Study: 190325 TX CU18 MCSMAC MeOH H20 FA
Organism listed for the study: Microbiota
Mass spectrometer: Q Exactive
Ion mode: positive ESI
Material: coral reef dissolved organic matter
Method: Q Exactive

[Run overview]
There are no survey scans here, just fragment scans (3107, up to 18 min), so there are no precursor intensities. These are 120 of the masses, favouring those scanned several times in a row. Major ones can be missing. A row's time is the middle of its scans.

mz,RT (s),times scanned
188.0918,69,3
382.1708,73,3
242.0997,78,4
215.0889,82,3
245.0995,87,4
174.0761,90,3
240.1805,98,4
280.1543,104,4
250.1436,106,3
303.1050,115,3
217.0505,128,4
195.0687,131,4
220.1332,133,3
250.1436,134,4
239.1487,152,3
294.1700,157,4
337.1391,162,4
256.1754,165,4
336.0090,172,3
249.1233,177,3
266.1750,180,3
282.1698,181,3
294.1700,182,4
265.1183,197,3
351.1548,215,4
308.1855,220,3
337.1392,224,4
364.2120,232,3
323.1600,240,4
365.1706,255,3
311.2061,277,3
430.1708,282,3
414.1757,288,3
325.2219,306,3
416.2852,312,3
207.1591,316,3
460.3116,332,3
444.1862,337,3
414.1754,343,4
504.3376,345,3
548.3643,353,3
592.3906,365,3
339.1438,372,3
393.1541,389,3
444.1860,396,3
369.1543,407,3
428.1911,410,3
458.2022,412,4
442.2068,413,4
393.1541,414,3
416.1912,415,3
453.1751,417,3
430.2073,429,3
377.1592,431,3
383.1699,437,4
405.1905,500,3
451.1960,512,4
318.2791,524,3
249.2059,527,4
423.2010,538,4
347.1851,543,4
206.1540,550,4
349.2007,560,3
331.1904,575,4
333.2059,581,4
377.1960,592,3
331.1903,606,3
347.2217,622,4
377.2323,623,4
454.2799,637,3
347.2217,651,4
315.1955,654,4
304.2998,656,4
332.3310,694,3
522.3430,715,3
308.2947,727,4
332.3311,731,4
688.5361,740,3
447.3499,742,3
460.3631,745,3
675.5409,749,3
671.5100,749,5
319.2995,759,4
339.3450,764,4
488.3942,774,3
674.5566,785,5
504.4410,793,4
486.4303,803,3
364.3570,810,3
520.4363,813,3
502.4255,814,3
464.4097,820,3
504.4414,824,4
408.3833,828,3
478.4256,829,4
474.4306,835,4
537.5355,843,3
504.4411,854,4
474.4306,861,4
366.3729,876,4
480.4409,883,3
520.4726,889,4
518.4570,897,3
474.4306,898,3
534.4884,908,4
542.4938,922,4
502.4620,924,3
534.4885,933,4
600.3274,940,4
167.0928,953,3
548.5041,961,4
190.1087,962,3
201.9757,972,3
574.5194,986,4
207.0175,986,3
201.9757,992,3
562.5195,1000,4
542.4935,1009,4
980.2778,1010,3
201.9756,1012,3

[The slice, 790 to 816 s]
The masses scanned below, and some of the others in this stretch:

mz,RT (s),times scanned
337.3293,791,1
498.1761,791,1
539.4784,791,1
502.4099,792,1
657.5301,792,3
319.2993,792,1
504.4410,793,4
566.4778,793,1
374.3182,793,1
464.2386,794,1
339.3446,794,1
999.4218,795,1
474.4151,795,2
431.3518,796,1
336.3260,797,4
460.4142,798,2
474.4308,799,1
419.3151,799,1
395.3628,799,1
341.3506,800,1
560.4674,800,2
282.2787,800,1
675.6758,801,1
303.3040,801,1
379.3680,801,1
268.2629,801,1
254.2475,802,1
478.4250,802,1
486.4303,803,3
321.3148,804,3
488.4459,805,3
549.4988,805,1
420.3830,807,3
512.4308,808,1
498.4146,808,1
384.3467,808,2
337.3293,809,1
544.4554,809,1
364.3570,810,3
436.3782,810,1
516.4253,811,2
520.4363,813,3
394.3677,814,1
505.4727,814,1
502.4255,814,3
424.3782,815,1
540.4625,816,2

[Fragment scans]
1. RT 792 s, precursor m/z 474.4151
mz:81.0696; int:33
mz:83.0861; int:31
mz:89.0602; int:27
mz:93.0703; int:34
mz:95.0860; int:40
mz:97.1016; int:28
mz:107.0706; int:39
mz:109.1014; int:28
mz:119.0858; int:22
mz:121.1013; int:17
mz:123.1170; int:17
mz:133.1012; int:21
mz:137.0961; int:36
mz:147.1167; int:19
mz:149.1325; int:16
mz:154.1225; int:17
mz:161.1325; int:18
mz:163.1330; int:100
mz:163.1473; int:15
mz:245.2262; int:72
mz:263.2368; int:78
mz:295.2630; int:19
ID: Likely formula C27H52O5 ([M+NH4]+, ion C27H56NO5+).
Peak formulas, by exact mass:
81.0696: C6H9+
83.0861: C6H11+
93.0703: C7H9+
95.0860: C7H11+
97.1016: C7H13+
107.0706: C4H11O3+
109.1014: C8H13+
119.0858: C9H11+
121.1013: C9H13+
123.1170: C9H15+
133.1012: C10H13+
137.0961: C9H13O+
147.1167: C11H15+
149.1325: C11H17+
154.1225: C9H16NO+
161.1325: C12H17+
163.1330: C8H19O3+
245.2262: C18H29+

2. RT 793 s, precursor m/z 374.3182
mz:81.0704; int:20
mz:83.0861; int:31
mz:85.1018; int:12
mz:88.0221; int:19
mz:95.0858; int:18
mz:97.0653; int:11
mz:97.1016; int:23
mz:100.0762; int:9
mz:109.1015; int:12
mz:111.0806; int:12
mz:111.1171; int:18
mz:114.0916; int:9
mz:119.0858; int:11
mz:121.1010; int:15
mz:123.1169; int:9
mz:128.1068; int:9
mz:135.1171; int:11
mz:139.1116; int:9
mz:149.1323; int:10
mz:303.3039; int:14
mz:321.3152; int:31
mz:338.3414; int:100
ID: Losses from the precursor: HCl to 338.3414. By mass alone: 149.1323 C11H17+, 139.1116 C9H15O+, 135.1171 C10H15+, 128.1068 C7H14NO+, 123.1169 C9H15+, 121.1010 C9H13+, 119.0858 C9H11+, 114.0916 C6H12NO+, 111.1171 C8H15+, 111.0806 C7H11O+, 109.1015 C8H13+, 100.0762 C5H10NO+, 97.1016 C7H13+, 97.0653 C6H9O+, 95.0858 C7H11+, 85.1018 C6H13+, 83.0861 C6H11+, 81.0704 C6H9+.

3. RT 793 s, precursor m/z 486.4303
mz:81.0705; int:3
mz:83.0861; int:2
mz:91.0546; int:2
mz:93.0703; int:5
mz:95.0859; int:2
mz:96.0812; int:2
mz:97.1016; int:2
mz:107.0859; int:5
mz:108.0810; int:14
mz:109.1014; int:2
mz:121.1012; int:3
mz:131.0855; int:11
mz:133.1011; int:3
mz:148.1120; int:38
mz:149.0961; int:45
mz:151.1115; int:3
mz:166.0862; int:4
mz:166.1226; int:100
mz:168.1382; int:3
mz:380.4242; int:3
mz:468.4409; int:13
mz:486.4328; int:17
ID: Tentative composition C32H56NO2+.
Peak formulas, by exact mass:
93.0703: C7H9+
107.0859: C8H11+
108.0810: C7H10N+
131.0855: C10H11+
148.1120: C10H14N+
149.0961: C10H13O+
166.0862: C9H12NO2+
166.1226: C10H16NO+
486.4328: C32H56NO2+ (precursor)

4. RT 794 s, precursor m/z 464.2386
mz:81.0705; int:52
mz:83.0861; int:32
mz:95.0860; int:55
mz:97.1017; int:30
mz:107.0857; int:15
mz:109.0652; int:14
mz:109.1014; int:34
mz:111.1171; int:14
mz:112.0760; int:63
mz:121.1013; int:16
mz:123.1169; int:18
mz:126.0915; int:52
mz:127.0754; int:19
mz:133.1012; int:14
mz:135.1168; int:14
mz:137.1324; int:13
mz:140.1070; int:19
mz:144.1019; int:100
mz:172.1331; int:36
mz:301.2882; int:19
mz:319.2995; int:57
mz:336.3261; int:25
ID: By mass alone: 172.1331 C9H18NO2+, 144.1019 C7H14NO2+, 140.1070 C8H14NO+, 137.1324 C10H17+, 135.1168 C10H15+, 133.1012 C10H13+, 127.0754 C7H11O2+, 126.0915 C7H12NO+, 123.1169 C9H15+, 121.1013 C9H13+, 112.0760 C6H10NO+, 111.1171 C8H15+, 109.1014 C8H13+, 109.0652 C7H9O+, 107.0857 C8H11+, 97.1017 C7H13+, 95.0860 C7H11+, 83.0861 C6H11+, 81.0705 C6H9+.

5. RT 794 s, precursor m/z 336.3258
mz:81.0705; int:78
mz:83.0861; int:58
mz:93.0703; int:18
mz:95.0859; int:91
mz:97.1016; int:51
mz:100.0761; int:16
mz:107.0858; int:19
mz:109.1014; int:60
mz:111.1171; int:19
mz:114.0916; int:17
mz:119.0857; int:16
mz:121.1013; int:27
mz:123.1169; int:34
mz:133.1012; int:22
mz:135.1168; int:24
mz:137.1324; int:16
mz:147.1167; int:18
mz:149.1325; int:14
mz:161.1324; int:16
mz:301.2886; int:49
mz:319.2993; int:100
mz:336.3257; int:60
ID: Composition C22H42NO+; not identified further.
Peak formulas, by exact mass:
81.0705: C6H9+
83.0861: C6H11+
93.0703: C7H9+
95.0859: C7H11+
97.1016: C7H13+
100.0761: C5H10NO+
107.0858: C8H11+
109.1014: C8H13+
111.1171: C8H15+
114.0916: C6H12NO+
119.0857: C9H11+
121.1013: C9H13+
123.1169: C9H15+
133.1012: C10H13+
135.1168: C10H15+
137.1324: C10H17+
147.1167: C11H15+
149.1325: C11H17+
161.1324: C12H17+
336.3257: C22H42NO+ (precursor)

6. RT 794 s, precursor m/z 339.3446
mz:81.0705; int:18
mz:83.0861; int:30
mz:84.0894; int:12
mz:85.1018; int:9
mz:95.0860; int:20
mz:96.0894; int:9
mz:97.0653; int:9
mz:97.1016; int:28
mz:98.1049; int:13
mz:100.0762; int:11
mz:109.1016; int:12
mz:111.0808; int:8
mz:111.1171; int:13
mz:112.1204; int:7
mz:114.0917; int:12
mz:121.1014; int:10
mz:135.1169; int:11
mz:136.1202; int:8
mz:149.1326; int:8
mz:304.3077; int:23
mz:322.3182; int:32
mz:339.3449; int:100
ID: Composition C22H44NO+; not identified further. The selected precursor is its M+1 isotope peak.

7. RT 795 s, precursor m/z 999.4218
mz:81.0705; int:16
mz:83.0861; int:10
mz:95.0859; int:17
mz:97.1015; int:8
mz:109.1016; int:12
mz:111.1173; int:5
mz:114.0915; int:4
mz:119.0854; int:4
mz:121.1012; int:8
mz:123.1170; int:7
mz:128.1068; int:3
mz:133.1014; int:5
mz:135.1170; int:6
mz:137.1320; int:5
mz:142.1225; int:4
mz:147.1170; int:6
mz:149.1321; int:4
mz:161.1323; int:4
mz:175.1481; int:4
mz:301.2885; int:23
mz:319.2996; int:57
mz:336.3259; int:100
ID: By mass alone: 147.1170 C11H15+, 135.1170 C10H15+, 133.1014 C10H13+, 123.1170 C9H15+, 121.1012 C9H13+, 109.1016 C8H13+, 97.1015 C7H13+, 95.0859 C7H11+, 83.0861 C6H11+, 81.0705 C6H9+.

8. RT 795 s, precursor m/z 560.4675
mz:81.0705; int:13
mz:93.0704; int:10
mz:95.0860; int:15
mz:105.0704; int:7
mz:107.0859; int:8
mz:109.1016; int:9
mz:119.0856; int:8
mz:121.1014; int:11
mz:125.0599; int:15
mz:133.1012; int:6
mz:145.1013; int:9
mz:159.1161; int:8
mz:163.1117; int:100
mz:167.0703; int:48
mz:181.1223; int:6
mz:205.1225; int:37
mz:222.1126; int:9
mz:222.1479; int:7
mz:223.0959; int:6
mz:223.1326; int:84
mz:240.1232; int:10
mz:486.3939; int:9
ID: By mass alone: 163.1117 C11H15O+, 145.1013 C11H13+, 133.1012 C10H13+, 125.0599 C7H9O2+, 121.1014 C9H13+, 119.0856 C9H11+, 109.1016 C8H13+, 107.0859 C8H11+, 105.0704 C8H9+, 95.0860 C7H11+, 93.0704 C7H9+, 81.0705 C6H9+.

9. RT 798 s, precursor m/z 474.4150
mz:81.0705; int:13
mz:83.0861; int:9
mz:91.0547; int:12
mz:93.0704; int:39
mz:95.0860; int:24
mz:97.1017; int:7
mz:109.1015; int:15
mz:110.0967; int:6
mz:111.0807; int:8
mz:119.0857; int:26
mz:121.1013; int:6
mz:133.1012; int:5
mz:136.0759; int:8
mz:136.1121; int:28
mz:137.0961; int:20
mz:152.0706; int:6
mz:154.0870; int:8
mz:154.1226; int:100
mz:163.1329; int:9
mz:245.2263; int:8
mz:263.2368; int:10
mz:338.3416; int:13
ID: Tentative composition C27H56NO5+.
Peak formulas, by exact mass:
81.0705: C6H9+
83.0861: C6H11+
91.0547: C7H7+
93.0704: C7H9+
95.0860: C7H11+
97.1017: C7H13+
109.1015: C8H13+
110.0967: C7H12N+
111.0807: C7H11O+
119.0857: C9H11+
121.1013: C9H13+
133.1012: C10H13+
136.0759: C8H10NO+
136.1121: C9H14N+
137.0961: C9H13O+
152.0706: C8H10NO2+
154.0870: C8H12NO2+
154.1226: C9H16NO+
163.1329: C8H19O3+
245.2263: C18H29+
338.3416: C22H44NO+

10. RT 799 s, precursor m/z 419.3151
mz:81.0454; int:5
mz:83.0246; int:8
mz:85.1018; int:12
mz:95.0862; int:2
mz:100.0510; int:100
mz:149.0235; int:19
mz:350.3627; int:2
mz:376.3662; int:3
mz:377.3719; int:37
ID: Likely formula C26H42O4 ([M+H]+, ion C26H43O4+).

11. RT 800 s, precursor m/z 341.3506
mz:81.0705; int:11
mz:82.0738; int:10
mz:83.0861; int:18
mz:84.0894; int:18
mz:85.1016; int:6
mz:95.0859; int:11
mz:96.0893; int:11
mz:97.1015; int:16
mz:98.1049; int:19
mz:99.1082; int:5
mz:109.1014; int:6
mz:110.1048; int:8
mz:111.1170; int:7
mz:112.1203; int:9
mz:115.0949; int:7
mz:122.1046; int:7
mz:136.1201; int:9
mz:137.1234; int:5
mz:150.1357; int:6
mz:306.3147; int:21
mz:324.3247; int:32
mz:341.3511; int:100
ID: Losses from the precursor: NH3 to 324.3247, H2O + NH3 to 306.3147. By mass alone: 111.1170 C8H15+, 109.1014 C8H13+, 97.1015 C7H13+, 95.0859 C7H11+, 85.1016 C6H13+, 83.0861 C6H11+, 81.0705 C6H9+.

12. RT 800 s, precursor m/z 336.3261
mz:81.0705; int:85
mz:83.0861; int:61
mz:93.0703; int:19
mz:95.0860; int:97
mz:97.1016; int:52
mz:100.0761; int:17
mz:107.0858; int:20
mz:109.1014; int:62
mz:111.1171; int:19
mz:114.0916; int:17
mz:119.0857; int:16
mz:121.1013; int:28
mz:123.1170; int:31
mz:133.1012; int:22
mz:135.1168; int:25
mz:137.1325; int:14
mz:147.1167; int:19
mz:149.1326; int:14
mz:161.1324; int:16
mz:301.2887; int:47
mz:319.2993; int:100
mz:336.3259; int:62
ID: Composition C22H42NO+; not identified further.
Peak formulas, by exact mass:
81.0705: C6H9+
83.0861: C6H11+
93.0703: C7H9+
95.0860: C7H11+
97.1016: C7H13+
100.0761: C5H10NO+
107.0858: C8H11+
109.1014: C8H13+
111.1171: C8H15+
114.0916: C6H12NO+
119.0857: C9H11+
121.1013: C9H13+
123.1170: C9H15+
133.1012: C10H13+
135.1168: C10H15+
137.1325: C10H17+
147.1167: C11H15+
149.1326: C11H17+
161.1324: C12H17+
336.3259: C22H42NO+ (precursor)

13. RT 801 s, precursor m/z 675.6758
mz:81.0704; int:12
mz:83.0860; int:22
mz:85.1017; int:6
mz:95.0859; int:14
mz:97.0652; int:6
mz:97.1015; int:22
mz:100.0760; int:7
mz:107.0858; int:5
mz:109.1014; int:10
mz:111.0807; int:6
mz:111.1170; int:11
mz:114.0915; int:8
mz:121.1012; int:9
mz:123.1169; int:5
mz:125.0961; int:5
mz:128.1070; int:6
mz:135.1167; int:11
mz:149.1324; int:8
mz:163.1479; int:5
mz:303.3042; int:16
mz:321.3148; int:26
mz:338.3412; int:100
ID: Composition C44H87N2O2+; not identified further.

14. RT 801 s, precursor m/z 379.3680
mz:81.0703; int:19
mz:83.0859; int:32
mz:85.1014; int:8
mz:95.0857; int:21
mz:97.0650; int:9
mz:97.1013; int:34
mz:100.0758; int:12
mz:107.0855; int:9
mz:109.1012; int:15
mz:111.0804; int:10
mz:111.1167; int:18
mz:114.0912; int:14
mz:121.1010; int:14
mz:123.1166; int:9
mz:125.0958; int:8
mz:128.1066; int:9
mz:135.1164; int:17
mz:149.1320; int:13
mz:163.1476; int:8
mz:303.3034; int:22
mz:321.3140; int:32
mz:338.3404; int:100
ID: Composition C24H47N2O+; not identified further. This ion alone may not settle the call.
Peak formulas, by exact mass:
81.0703: C6H9+
83.0859: C6H11+
85.1014: C6H13+
95.0857: C7H11+
97.0650: C6H9O+
97.1013: C7H13+
100.0758: C5H10NO+
107.0855: C8H11+
109.1012: C8H13+
111.0804: C7H11O+
111.1167: C8H15+
114.0912: C6H12NO+
121.1010: C9H13+
123.1166: C9H15+
125.0958: C8H13O+
128.1066: C7H14NO+
135.1164: C10H15+
149.1320: C11H17+
163.1476: C12H19+

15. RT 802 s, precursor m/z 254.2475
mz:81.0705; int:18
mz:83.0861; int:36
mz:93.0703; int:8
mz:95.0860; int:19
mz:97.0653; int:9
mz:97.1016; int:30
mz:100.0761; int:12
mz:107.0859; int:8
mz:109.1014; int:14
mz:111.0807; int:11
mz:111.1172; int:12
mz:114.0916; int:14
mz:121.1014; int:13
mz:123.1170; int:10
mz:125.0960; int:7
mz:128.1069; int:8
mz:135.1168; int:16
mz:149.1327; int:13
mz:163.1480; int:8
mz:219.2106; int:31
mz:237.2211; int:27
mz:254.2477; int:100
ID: Likely formula C16H31NO ([M+H]+, ion C16H32NO+). Likely class: Fatty Acyls.
Peak formulas, by exact mass:
81.0705: C6H9+
83.0861: C6H11+
93.0703: C7H9+
95.0860: C7H11+
97.0653: C6H9O+
97.1016: C7H13+
100.0761: C5H10NO+
107.0859: C8H11+
109.1014: C8H13+
111.0807: C7H11O+
111.1172: C8H15+
114.0916: C6H12NO+
121.1014: C9H13+
123.1170: C9H15+
125.0960: C8H13O+
128.1069: C7H14NO+
135.1168: C10H15+
219.2106: C16H27+ (H2O + NH3 lost)
237.2211: C16H29O+ (NH3 lost)
254.2477: C16H32NO+ (precursor)

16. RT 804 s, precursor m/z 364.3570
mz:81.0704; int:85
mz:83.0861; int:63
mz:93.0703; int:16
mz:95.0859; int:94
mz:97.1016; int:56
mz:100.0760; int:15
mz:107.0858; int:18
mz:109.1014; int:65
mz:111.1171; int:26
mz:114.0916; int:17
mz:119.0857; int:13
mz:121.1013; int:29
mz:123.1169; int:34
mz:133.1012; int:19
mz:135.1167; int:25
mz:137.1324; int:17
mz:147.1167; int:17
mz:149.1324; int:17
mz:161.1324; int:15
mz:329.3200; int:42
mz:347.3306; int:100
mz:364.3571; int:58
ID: Composition C24H46NO+; not identified further.
Peak formulas, by exact mass:
81.0704: C6H9+
83.0861: C6H11+
93.0703: C7H9+
95.0859: C7H11+
97.1016: C7H13+
100.0760: C5H10NO+
107.0858: C8H11+
109.1014: C8H13+
111.1171: C8H15+
114.0916: C6H12NO+
119.0857: C9H11+
121.1013: C9H13+
123.1169: C9H15+
133.1012: C10H13+
135.1167: C10H15+
137.1324: C10H17+
147.1167: C11H15+
149.1324: C11H17+
161.1324: C12H17+
364.3571: C24H46NO+ (precursor)

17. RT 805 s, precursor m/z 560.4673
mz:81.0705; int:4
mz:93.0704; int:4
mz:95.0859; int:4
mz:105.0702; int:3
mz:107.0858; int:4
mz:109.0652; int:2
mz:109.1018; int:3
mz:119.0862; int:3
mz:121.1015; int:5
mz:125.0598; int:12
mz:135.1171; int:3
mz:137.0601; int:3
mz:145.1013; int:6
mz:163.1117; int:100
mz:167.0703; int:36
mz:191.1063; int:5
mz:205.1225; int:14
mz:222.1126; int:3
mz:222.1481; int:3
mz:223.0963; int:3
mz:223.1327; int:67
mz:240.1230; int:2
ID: By mass alone: 163.1117 C11H15O+, 145.1013 C11H13+, 125.0598 C7H9O2+.

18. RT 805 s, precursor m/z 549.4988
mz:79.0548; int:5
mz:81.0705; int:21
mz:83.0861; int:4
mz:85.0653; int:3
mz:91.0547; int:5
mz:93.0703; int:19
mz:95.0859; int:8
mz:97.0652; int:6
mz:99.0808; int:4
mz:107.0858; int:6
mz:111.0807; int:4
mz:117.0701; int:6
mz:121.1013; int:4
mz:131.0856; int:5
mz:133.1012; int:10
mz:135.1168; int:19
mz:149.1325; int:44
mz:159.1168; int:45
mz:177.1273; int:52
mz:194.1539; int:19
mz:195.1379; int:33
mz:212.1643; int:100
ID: By mass alone: 159.1168 C12H15+, 149.1325 C11H17+, 135.1168 C10H15+, 133.1012 C10H13+, 131.0856 C10H11+, 117.0701 C9H9+, 107.0858 C8H11+, 97.0652 C6H9O+, 95.0859 C7H11+, 93.0703 C7H9+, 81.0705 C6H9+, 79.0548 C6H7+.

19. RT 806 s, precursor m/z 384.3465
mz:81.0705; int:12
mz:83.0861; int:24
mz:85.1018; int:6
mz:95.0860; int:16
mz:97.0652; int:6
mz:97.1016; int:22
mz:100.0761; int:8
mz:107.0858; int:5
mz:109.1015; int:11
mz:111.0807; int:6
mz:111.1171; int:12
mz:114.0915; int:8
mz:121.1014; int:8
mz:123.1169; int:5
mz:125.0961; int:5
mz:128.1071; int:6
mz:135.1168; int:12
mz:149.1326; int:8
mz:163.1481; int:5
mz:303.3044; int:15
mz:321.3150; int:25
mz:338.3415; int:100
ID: Composition C23H46NO3+; not identified further.
Peak formulas, by exact mass:
81.0705: C6H9+
83.0861: C6H11+
85.1018: C6H13+
95.0860: C7H11+
97.0652: C6H9O+
97.1016: C7H13+
100.0761: C5H10NO+
107.0858: C8H11+
109.1015: C8H13+
111.0807: C7H11O+
111.1171: C8H15+
114.0915: C6H12NO+
121.1014: C9H13+
123.1169: C9H15+
125.0961: C8H13O+
128.1071: C7H14NO+
135.1168: C10H15+
149.1326: C11H17+
163.1481: C12H19+
303.3044: C22H39+
321.3150: C22H41O+ (CH5NO2 lost)

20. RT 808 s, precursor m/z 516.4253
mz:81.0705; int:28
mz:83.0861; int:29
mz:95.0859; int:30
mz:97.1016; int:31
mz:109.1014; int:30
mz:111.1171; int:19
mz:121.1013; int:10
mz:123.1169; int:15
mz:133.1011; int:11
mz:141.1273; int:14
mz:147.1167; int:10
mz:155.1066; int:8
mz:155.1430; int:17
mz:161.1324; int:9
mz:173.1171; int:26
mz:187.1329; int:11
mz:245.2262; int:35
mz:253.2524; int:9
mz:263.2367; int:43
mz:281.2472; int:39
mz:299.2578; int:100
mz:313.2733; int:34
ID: Likely formula C29H54O6 ([M+NH4]+, ion C29H58NO6+).
Peak formulas, by exact mass:
81.0705: C6H9+
83.0861: C6H11+
95.0859: C7H11+
97.1016: C7H13+
109.1014: C8H13+
111.1171: C8H15+
121.1013: C9H13+
123.1169: C9H15+
133.1011: C10H13+
141.1273: C9H17O+
147.1167: C11H15+
155.1066: C9H15O2+
155.1430: C10H19O+
161.1324: C12H17+
173.1171: C9H17O3+
187.1329: C10H19O3+
245.2262: C18H29+
253.2524: C17H33O+
263.2367: C18H31O+
281.2472: C18H33O2+

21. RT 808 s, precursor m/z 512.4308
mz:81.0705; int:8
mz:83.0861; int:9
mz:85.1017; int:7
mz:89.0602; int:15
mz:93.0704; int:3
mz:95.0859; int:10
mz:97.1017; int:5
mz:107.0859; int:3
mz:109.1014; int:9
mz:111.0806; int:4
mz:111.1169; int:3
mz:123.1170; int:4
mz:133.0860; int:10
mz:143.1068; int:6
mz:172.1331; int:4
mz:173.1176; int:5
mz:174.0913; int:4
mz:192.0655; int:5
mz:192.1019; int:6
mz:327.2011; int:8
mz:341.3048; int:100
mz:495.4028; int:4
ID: By mass alone: 143.1068 C8H15O2+, 133.0860 C6H13O3+, 109.1014 C8H13+, 95.0859 C7H11+, 89.0602 C4H9O2+, 85.1017 C6H13+, 83.0861 C6H11+, 81.0705 C6H9+.

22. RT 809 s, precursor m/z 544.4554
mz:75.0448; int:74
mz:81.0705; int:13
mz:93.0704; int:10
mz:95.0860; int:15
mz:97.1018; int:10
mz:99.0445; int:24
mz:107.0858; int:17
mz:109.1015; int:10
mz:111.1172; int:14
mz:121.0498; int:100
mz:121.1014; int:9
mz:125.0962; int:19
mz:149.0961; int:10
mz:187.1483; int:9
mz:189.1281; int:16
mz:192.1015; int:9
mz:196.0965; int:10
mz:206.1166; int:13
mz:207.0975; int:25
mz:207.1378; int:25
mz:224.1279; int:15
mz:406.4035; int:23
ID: By mass alone: 149.0961 C10H13O+, 125.0962 C8H13O+, 121.1014 C9H13+, 121.0498 C4H9O4+, 111.1172 C8H15+, 109.1015 C8H13+, 107.0858 C8H11+, 99.0445 C5H7O2+, 97.1018 C7H13+, 95.0860 C7H11+, 93.0704 C7H9+, 81.0705 C6H9+.

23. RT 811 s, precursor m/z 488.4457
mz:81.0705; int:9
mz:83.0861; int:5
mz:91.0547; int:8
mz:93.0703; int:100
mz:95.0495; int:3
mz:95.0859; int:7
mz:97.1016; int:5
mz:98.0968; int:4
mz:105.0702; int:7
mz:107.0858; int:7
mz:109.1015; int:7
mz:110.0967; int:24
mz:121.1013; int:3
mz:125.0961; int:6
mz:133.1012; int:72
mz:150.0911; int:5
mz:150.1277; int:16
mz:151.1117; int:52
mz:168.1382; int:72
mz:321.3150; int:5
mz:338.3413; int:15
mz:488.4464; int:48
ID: Composition C32H58NO2+; not identified further.
Peak formulas, by exact mass:
81.0705: C6H9+
83.0861: C6H11+
91.0547: C7H7+
93.0703: C7H9+
95.0859: C7H11+
97.1016: C7H13+
105.0702: C8H9+
107.0858: C8H11+
109.1015: C8H13+
110.0967: C7H12N+
125.0961: C8H13O+
133.1012: C10H13+
150.0911: C9H12NO+
150.1277: C10H16N+
151.1117: C10H15O+
168.1382: C10H18NO+
321.3150: C22H41O+
488.4464: C32H58NO2+ (precursor)

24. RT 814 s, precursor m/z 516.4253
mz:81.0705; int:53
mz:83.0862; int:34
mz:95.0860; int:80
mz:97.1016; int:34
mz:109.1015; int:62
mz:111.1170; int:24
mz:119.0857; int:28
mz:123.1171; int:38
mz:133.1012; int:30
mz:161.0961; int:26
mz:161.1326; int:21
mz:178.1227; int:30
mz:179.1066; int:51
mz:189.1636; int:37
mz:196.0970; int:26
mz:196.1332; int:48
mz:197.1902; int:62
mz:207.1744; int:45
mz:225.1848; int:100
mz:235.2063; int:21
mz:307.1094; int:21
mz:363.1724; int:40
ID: Composition C29H58NO6+; not identified further. A better scan would help confirm this.
Peak formulas, by exact mass:
81.0705: C6H9+
83.0862: C6H11+
95.0860: C7H11+
97.1016: C7H13+
109.1015: C8H13+
111.1170: C8H15+
119.0857: C9H11+
123.1171: C9H15+
133.1012: C10H13+
161.0961: C11H13O+
161.1326: C12H17+
178.1227: C11H16NO+
179.1066: C11H15O2+
189.1636: C14H21+
196.0970: C10H14NO3+
196.1332: C11H18NO2+
197.1902: C13H25O+
207.1744: C14H23O+
225.1848: C14H25O2+
235.2063: C16H27O+

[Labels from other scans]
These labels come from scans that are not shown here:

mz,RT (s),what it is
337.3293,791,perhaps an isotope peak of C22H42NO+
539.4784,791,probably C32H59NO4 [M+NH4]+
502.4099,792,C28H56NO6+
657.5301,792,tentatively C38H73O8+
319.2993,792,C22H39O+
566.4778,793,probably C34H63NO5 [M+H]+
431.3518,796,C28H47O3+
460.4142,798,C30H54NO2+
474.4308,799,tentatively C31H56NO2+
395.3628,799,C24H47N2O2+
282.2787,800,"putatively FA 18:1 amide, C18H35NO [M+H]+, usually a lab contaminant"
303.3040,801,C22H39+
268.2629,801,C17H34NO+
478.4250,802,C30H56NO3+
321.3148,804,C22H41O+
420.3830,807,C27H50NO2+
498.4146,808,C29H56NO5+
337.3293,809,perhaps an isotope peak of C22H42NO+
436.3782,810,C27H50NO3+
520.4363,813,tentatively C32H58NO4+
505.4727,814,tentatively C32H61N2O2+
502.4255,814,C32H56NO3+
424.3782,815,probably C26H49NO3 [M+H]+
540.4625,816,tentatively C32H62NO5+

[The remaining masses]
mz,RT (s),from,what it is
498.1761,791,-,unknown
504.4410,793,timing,probably [M+H-H2O]+ of the molecule that gives 539.4784 (C32H59NO4)
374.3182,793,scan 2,unknown
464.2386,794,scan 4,unknown
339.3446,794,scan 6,perhaps an isotope peak of C22H44NO+
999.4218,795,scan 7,unknown
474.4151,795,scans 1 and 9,probably C27H52O5 [M+NH4]+
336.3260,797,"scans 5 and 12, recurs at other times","C22H42NO+ (perhaps background, or a peak's tail)"
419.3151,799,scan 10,probably C26H42O4 [M+H]+
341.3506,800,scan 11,unknown
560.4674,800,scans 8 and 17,unknown
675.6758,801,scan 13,probably C44H87N2O2+
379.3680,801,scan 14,probably C24H47N2O+
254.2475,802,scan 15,probably C16H31NO [M+H]+
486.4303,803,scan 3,tentatively C32H56NO2+
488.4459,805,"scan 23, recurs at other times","C32H58NO2+ (perhaps background, or a peak's tail)"
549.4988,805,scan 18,unknown
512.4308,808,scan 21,unknown
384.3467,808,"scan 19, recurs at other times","C23H46NO3+ (perhaps background, or a peak's tail)"
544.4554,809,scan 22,unknown
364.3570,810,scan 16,C24H46NO+
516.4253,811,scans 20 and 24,probably C29H54O6 [M+NH4]+
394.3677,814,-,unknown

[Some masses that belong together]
- At 791 s, 2 masses probably come from one molecule, C32H59NO4: 539.4784 [M+NH4]+ and 504.4410 [M+H-H2O]+.